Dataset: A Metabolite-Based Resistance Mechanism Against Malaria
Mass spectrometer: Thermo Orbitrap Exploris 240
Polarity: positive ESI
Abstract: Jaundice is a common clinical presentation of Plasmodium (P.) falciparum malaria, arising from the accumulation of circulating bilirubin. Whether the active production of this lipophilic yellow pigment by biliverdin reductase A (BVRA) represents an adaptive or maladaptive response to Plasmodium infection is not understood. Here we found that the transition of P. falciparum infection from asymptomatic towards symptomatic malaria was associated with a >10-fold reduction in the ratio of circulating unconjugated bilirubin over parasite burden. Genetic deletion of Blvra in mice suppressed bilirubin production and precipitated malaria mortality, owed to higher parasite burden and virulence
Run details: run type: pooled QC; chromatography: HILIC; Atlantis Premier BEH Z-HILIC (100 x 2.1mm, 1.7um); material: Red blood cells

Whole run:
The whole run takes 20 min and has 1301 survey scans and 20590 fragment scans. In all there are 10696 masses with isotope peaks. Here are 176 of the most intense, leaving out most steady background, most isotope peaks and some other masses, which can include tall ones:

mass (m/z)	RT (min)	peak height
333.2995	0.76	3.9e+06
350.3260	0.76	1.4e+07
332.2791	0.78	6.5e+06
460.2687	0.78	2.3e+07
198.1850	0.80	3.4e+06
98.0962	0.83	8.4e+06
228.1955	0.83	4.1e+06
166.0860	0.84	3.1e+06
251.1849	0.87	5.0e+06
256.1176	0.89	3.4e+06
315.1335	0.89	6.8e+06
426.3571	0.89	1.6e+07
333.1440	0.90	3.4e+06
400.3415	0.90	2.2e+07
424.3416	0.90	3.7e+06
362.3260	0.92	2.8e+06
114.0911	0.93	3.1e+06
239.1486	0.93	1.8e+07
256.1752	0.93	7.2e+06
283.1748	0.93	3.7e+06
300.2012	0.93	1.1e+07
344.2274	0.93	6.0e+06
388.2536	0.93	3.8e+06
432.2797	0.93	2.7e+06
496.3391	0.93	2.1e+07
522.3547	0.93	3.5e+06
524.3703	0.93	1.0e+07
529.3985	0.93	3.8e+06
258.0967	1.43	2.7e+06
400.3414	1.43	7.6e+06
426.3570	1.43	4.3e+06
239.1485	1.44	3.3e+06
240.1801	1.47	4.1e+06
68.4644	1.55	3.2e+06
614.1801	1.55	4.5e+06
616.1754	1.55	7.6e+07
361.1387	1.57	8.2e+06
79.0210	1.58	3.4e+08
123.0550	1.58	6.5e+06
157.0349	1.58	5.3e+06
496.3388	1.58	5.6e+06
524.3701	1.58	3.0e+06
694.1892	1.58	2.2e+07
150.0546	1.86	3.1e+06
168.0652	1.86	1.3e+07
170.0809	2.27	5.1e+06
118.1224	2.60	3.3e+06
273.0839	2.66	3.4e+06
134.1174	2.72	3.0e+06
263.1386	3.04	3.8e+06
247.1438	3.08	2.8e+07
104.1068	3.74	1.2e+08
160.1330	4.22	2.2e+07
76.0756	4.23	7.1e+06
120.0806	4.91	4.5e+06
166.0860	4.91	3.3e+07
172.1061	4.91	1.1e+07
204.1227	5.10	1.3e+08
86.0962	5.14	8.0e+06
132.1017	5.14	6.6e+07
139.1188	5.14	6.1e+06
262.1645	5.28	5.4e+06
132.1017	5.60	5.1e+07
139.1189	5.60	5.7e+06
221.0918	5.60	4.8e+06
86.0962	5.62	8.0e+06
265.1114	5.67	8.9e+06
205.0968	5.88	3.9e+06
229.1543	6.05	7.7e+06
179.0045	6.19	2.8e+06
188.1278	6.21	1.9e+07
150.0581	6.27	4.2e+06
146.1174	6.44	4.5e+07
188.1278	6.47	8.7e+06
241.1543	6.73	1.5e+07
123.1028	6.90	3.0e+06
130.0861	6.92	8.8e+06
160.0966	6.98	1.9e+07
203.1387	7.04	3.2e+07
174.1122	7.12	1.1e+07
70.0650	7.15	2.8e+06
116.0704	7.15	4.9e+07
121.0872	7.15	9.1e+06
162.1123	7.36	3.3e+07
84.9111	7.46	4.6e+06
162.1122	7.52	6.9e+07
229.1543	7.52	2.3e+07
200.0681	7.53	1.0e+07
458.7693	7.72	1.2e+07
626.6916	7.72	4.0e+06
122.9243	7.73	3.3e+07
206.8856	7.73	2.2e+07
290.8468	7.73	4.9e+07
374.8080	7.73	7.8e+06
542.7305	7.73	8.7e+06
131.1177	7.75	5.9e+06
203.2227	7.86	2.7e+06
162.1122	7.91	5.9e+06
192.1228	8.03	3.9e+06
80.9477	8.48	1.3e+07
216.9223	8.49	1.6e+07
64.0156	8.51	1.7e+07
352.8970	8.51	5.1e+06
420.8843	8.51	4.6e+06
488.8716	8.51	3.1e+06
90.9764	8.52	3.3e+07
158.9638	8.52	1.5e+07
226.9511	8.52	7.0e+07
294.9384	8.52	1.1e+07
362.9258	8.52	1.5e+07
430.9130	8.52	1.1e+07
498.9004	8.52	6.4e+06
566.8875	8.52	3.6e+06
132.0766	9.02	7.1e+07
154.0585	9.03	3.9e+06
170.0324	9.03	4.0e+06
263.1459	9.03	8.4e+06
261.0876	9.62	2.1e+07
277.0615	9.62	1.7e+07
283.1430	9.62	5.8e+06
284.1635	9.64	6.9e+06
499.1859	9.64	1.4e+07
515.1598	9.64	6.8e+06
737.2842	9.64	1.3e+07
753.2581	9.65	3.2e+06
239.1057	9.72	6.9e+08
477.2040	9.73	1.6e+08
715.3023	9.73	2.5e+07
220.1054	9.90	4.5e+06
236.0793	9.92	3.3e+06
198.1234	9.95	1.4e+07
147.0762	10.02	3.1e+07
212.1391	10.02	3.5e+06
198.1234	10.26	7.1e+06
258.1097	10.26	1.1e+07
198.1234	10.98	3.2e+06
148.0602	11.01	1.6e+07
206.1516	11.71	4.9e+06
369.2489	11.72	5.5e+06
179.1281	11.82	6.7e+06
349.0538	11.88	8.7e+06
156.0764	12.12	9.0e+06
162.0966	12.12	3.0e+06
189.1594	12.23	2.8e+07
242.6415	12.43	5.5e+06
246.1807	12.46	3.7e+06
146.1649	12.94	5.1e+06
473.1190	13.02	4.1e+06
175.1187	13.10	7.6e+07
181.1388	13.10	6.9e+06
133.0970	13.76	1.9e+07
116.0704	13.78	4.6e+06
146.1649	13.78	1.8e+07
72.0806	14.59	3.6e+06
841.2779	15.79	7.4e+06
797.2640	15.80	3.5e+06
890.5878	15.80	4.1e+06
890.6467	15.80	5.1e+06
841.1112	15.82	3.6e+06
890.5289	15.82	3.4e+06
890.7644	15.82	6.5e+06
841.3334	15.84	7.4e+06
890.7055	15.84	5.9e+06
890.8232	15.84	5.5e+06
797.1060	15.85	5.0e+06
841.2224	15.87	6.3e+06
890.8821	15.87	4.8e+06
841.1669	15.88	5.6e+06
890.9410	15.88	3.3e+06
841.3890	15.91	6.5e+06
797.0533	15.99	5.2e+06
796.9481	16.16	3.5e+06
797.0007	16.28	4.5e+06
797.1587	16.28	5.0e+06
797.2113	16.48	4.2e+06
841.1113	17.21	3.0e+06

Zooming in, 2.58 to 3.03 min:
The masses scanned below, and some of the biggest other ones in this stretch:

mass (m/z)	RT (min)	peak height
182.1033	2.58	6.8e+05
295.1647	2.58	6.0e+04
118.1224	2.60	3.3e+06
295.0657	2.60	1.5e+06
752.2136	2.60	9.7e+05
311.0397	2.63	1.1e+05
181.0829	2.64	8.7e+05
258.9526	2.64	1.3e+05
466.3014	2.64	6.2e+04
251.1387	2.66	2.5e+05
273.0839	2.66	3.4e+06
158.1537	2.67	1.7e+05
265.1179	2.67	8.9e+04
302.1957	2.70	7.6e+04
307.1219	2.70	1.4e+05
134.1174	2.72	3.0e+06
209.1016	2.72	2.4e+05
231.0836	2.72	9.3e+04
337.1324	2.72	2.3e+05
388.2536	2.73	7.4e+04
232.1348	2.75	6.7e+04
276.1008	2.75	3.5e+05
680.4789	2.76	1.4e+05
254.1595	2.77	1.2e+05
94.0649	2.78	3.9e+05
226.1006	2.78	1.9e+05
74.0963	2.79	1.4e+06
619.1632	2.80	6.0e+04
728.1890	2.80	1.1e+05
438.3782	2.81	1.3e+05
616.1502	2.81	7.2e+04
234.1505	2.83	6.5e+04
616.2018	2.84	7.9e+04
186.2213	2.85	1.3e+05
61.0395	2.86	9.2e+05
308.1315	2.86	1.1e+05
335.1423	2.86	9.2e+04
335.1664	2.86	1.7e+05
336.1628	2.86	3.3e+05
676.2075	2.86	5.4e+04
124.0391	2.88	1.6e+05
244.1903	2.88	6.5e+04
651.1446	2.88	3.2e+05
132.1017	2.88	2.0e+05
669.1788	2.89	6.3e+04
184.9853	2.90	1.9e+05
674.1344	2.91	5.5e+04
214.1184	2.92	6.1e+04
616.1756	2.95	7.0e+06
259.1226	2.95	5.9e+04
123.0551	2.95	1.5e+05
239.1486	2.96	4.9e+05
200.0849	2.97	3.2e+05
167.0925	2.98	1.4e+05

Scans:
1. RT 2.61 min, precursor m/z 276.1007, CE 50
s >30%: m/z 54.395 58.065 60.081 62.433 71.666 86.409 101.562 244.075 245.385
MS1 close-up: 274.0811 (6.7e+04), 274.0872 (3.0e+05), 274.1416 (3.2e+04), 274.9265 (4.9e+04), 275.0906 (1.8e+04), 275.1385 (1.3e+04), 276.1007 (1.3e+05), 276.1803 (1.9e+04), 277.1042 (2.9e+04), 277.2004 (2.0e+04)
Ion formula probably C10H18N3O4S+. Some main peaks are unassigned, so the spectrum may be mixed.

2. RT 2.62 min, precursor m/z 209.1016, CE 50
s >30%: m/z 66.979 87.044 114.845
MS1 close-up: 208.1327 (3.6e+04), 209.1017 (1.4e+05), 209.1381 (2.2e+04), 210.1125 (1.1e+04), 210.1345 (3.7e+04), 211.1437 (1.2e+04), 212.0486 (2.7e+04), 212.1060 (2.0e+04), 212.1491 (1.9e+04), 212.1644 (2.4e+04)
Ion formula probably C8H17O6+.

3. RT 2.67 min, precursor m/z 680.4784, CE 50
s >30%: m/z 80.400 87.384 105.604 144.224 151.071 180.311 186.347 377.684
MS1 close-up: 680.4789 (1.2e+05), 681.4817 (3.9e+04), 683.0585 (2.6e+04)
Ion formula probably C42H67NO4P+. This ion alone may not settle the call. Some main peaks are unassigned, so the spectrum may be mixed.

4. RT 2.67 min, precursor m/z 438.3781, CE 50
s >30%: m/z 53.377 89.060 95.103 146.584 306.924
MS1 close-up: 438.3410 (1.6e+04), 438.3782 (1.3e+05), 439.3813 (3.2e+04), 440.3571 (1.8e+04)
Ion formula probably C23H52NO6+. A better scan would help confirm this. Some main peaks are unassigned, so the spectrum may be mixed.

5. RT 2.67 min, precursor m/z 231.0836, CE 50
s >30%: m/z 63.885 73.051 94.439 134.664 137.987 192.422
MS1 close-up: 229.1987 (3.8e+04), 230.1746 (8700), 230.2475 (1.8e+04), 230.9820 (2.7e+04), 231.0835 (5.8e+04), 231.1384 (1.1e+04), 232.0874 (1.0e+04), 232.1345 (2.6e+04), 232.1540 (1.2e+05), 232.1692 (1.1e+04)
Composition C8H16NaO6+; not identified further. This ion alone may not settle the call. Some main peaks are unassigned, so the spectrum may be mixed.

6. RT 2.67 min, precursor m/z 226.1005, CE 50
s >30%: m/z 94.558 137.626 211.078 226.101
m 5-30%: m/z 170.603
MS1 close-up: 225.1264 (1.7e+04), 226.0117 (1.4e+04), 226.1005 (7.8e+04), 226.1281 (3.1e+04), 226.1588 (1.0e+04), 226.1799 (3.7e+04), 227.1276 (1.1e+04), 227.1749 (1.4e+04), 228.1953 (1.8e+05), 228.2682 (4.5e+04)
C10H16N3OS+; most likely C10H15N3OS as [M+H]+. No structure assigned. A better scan would help confirm this. The spectrum may be mixed.
Assigned peaks: 211.078 C9H13N3OS+•; 226.101 C10H16N3OS+ precursor

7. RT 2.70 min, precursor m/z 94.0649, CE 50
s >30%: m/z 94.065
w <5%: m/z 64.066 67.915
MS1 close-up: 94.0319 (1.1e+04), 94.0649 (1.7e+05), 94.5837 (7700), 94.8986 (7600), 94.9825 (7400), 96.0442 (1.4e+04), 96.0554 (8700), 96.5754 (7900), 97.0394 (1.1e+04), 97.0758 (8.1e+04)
Composition C6H8N+; not identified further. A better scan would help confirm this.

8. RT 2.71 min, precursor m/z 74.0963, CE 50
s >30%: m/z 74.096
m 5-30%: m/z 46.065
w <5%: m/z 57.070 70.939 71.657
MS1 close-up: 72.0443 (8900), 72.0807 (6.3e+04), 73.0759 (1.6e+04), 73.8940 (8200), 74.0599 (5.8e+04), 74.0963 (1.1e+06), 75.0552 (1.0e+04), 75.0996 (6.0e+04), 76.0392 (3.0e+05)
Composition C4H12N+; not identified further. Class: Organonitrogen compounds. May be an in-source fragment.
Assigned peaks: 46.065 C2H8N+ (loss of C2H4); 57.070 C4H9+ (loss of NH3); 74.096 C4H12N+ precursor

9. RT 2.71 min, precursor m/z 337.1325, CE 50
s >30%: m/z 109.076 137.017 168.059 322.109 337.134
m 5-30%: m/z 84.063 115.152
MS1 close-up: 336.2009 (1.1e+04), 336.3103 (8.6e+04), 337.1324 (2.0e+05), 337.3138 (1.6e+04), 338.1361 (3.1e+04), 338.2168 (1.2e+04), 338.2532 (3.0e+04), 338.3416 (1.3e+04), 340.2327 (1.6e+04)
Ion formula probably C15H21N4O3S+.
Assigned peaks: 109.076 C6H9N2+; 137.017 C6H5N2S+; 168.059 C7H10N3S+; 322.109 C14H18N4O3S+•; 337.134 C15H21N4O3S+ precursor

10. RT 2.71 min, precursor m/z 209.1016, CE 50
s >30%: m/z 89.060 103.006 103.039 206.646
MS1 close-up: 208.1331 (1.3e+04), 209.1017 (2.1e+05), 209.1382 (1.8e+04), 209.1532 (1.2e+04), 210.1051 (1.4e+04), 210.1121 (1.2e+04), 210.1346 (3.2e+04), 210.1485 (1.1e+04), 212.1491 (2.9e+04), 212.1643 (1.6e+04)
Composition C8H17O6+; not identified further.
Possible structures for C8H16O6 [M+H]+ (probability): 3-hydroxy-1,4,4,4-tetramethoxybutan-2-one, COCC(=O)C(O)C(OC)(OC)OC (0.10); 2-[2-(2-hydroxyethoxy)ethoxy]ethyl 2-hydroxyacetate, O=C(CO)OCCOCCOCCO (0.04); not listed (0.86)
Assigned peaks: 89.060 C4H9O2+; 103.039 C4H7O3+

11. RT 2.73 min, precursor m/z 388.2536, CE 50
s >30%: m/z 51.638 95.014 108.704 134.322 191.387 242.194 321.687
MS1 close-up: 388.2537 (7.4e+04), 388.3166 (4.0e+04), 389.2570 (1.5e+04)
Ion formula probably C16H38NO9+. A better scan would help confirm this. Some main peaks are unassigned, so the spectrum may be mixed.

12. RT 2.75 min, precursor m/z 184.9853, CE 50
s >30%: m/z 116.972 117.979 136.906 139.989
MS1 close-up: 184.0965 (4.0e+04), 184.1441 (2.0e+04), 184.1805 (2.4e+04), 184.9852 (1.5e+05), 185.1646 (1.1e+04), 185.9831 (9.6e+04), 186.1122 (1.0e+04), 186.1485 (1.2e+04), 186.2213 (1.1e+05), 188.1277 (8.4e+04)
Reads as inorganic or metal-containing ion.

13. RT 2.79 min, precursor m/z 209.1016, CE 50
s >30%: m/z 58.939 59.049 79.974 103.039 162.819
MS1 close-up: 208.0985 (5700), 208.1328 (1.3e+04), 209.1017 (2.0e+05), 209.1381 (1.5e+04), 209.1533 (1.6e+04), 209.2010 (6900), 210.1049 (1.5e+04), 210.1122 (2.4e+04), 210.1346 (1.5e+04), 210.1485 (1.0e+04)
Composition C8H17O6+; not identified further.
Possible structures for C8H16O6 [M+H]+ (probability): [2-hydroxy-3-(2-hydroxypropoxymethoxy)propyl] formate, CC(O)COCOCC(O)COC=O (0.12); 2-[2-(2-hydroxyethoxy)ethoxy]ethyl 2-hydroxyacetate, O=C(CO)OCCOCCOCCO (0.04); not listed (0.84)
Assigned peaks: 59.049 C3H7O+; 103.039 C4H7O3+

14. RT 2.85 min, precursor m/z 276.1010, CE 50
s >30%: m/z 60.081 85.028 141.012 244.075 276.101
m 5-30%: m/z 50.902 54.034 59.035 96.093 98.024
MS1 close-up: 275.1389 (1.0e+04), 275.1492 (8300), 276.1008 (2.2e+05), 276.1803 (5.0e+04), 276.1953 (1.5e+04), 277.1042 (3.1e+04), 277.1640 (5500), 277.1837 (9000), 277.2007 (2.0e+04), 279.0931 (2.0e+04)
Ion formula probably C10H18N3O4S+. A better scan would help confirm this.
Assigned peaks: 54.034 C3H4N+; 60.081 C3H10N+; 85.028 C4H5O2+; 98.024 C4H4NO2+; 141.012 C5H5N2OS+; 244.075 C9H14N3O3S+ (loss of CH4O); 276.101 C10H18N3O4S+ precursor

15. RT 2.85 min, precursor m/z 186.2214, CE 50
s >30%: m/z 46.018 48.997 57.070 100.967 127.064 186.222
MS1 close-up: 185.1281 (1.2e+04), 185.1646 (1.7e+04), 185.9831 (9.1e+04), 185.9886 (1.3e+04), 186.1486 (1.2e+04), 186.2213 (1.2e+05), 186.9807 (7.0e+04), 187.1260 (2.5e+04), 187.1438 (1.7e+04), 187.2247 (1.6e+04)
Composition C12H28N+; not identified further. Some main peaks are unassigned, so the spectrum may be mixed. The spectrum may be mixed.

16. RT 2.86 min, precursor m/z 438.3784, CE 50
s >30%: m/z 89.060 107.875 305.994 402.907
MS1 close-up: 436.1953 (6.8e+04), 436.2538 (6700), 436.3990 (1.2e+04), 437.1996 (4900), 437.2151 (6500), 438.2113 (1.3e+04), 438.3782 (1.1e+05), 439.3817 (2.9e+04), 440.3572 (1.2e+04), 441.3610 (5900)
Ion formula probably C23H52NO6+. A better scan would help confirm this. Some main peaks are unassigned, so the spectrum may be mixed.

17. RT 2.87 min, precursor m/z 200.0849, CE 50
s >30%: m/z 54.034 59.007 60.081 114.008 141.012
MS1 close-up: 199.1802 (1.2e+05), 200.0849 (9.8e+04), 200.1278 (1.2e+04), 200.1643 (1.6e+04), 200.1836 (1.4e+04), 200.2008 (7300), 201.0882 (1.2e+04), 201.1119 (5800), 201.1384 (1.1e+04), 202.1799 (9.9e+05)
Ion formula probably C8H14N3OS+. Class: Azoles.
Assigned peaks: 54.034 C3H4N+; 60.081 C3H10N+; 141.012 C5H5N2OS+ (loss of C3H9N)

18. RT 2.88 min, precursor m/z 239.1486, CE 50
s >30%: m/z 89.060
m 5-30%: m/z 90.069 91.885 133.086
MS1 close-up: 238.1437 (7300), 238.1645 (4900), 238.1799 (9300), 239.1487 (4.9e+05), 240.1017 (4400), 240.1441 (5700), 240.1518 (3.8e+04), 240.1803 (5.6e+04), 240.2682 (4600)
Tentatively pentaethylene glycol, OCCOCCOCCOCCOCCO (C10H22O6, [M+H]+).
Possible structures for C10H22O6 [M+H]+ (probability): pentaethylene glycol, OCCOCCOCCOCCOCCO (0.52); not listed (0.48)
Assigned peaks: 89.060 C4H9O2+; 133.086 C6H13O3+

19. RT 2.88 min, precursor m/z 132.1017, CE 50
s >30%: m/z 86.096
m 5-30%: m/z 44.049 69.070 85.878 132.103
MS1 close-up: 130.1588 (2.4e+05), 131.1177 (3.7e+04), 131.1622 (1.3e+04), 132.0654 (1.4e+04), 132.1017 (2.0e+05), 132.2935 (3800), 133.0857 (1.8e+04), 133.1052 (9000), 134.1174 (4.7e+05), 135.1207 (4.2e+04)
Likely Leucine, CC(C)CC(N)C(=O)O or a close isomer (C6H13NO2, [M+H]+). Class: Carboxylic acids and derivatives.
Assigned peaks: 44.049 C2H6N+ (loss of C4H8O2); 69.070 C5H9+ (loss of CH5NO2); 86.096 C5H12N+ (loss of CH2O2); 132.103 C6H14NO2+ precursor

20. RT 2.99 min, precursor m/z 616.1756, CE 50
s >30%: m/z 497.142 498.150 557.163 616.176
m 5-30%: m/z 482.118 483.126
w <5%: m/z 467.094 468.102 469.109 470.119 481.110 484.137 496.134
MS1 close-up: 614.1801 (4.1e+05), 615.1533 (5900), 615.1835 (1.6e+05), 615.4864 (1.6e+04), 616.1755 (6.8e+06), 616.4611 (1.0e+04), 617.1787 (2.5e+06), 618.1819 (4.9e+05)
Formula candidates: C24H36NNaO14P+ 0.35. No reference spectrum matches.

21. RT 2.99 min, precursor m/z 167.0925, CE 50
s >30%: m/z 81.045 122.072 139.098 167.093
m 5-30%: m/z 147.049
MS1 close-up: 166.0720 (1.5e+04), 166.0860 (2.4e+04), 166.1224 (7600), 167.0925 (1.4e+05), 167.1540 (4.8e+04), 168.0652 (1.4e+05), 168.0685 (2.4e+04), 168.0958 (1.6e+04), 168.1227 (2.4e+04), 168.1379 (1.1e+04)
Tentatively 4-amino-5-formamidomethyl-2-methylpyrimidine, Cc1ncc(CNC=O)c(N)n1 (C7H10N4O, [M+H]+).
Possible structures for C7H10N4O [M+H]+ (probability): 4-amino-5-formamidomethyl-2-methylpyrimidine, Cc1ncc(CNC=O)c(N)n1 (0.64); not listed (0.36)
Assigned peaks: 81.045 C4H5N2+ (loss of C3H6N2O); 122.072 C6H8N3+ (loss of CH3NO); 139.098 C6H11N4+ (loss of CO); 167.093 C7H11N4O+ precursor

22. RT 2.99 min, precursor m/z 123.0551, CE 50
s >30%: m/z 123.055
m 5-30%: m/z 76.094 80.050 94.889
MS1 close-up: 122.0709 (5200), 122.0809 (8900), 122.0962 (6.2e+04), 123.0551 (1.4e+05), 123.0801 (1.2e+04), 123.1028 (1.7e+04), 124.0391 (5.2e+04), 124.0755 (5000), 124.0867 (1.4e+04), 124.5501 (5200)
C6H7N2O+; most likely C6H6N2O as [M+H]+. No structure assigned.
Possible structures for C6H6N2O [M+H]+ (probability): Nicotinamide, NC(=O)c1cccnc1 (0.43); Isonicotinamide, NC(=O)c1ccncc1 (0.10); 4H-pyrrolo[1,2-e][1,2,5]oxadiazine, C1=NOc2cccn2C1 (0.07); not listed (0.40)
Assigned peaks: 80.050 C5H6N+ (loss of HNCO); 123.055 C6H7N2O+ precursor

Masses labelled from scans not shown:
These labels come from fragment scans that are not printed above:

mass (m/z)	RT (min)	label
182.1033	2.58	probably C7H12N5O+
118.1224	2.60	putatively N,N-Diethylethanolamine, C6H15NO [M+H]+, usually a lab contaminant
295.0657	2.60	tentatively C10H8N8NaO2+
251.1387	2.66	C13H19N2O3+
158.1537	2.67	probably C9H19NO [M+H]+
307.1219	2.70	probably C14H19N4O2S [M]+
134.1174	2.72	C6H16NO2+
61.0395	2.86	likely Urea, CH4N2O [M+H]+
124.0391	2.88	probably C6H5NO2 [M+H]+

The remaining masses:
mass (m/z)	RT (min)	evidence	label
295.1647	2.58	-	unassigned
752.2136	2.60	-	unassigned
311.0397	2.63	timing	probably [M+K]+ of the molecule that gives 295.0657 (tentatively C10H8N8O2)
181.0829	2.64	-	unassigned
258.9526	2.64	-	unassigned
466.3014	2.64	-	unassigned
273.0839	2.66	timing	probably [M+H]+ of the molecule that gives 295.0657 (tentatively C10H8N8O2)
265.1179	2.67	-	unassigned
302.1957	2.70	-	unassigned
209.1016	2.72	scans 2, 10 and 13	tentatively C8H17O6+
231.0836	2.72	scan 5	probably C8H16NaO6+ (the spectrum may be mixed)
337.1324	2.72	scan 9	tentatively C15H21N4O3S+
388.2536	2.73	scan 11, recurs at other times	tentatively C16H38NO9+ (the spectrum may be mixed) (perhaps background, or a peak's tail)
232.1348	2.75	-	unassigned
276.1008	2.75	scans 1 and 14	tentatively C10H18N3O4S+ (the spectrum may be mixed)
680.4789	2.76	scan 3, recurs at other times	tentatively C42H67NO4P+ (the spectrum may be mixed) (perhaps background, or a peak's tail)
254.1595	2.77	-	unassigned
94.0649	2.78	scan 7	probably C6H8N+
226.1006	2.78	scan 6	probably C10H15N3OS [M+H]+ (the spectrum may be mixed)
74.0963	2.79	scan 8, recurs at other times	C4H12N+ (perhaps background, or a peak's tail)
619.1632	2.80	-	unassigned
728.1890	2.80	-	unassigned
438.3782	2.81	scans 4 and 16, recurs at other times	tentatively C23H52NO6+ (the spectrum may be mixed) (perhaps background, or a peak's tail)
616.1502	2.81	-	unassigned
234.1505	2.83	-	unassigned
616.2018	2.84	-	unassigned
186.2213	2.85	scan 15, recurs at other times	probably C12H28N+ (the spectrum may be mixed) (perhaps background, or a peak's tail)
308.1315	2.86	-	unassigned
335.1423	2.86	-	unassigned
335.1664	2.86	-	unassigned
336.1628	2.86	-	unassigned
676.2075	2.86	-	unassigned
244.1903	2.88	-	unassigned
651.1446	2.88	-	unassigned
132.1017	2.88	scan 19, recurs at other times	likely Leucine or an isomer, C6H13NO2 [M+H]+ (perhaps background, or a peak's tail)
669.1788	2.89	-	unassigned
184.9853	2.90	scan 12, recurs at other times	probably an inorganic or metal-containing ion (perhaps background, or a peak's tail)
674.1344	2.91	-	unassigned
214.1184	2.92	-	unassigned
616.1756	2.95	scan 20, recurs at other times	unassigned (perhaps background, or a peak's tail)
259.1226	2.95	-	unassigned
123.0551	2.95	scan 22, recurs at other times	probably C6H6N2O [M+H]+ (perhaps background, or a peak's tail)
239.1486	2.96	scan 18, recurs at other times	tentatively pentaethylene glycol, C10H22O6 [M+H]+, usually a lab contaminant (perhaps background, or a peak's tail)
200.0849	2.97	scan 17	tentatively C8H14N3OS+
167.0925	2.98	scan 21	tentatively 4-amino-5-formamidomethyl-2-methylpyrimidine, C7H10N4O [M+H]+

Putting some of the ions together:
- At 2.60 min, 3 masses probably come from one molecule, C10H8N8O2: 295.0657 [M+Na]+, 273.0839 [M+H]+ and 311.0397 [M+K]+.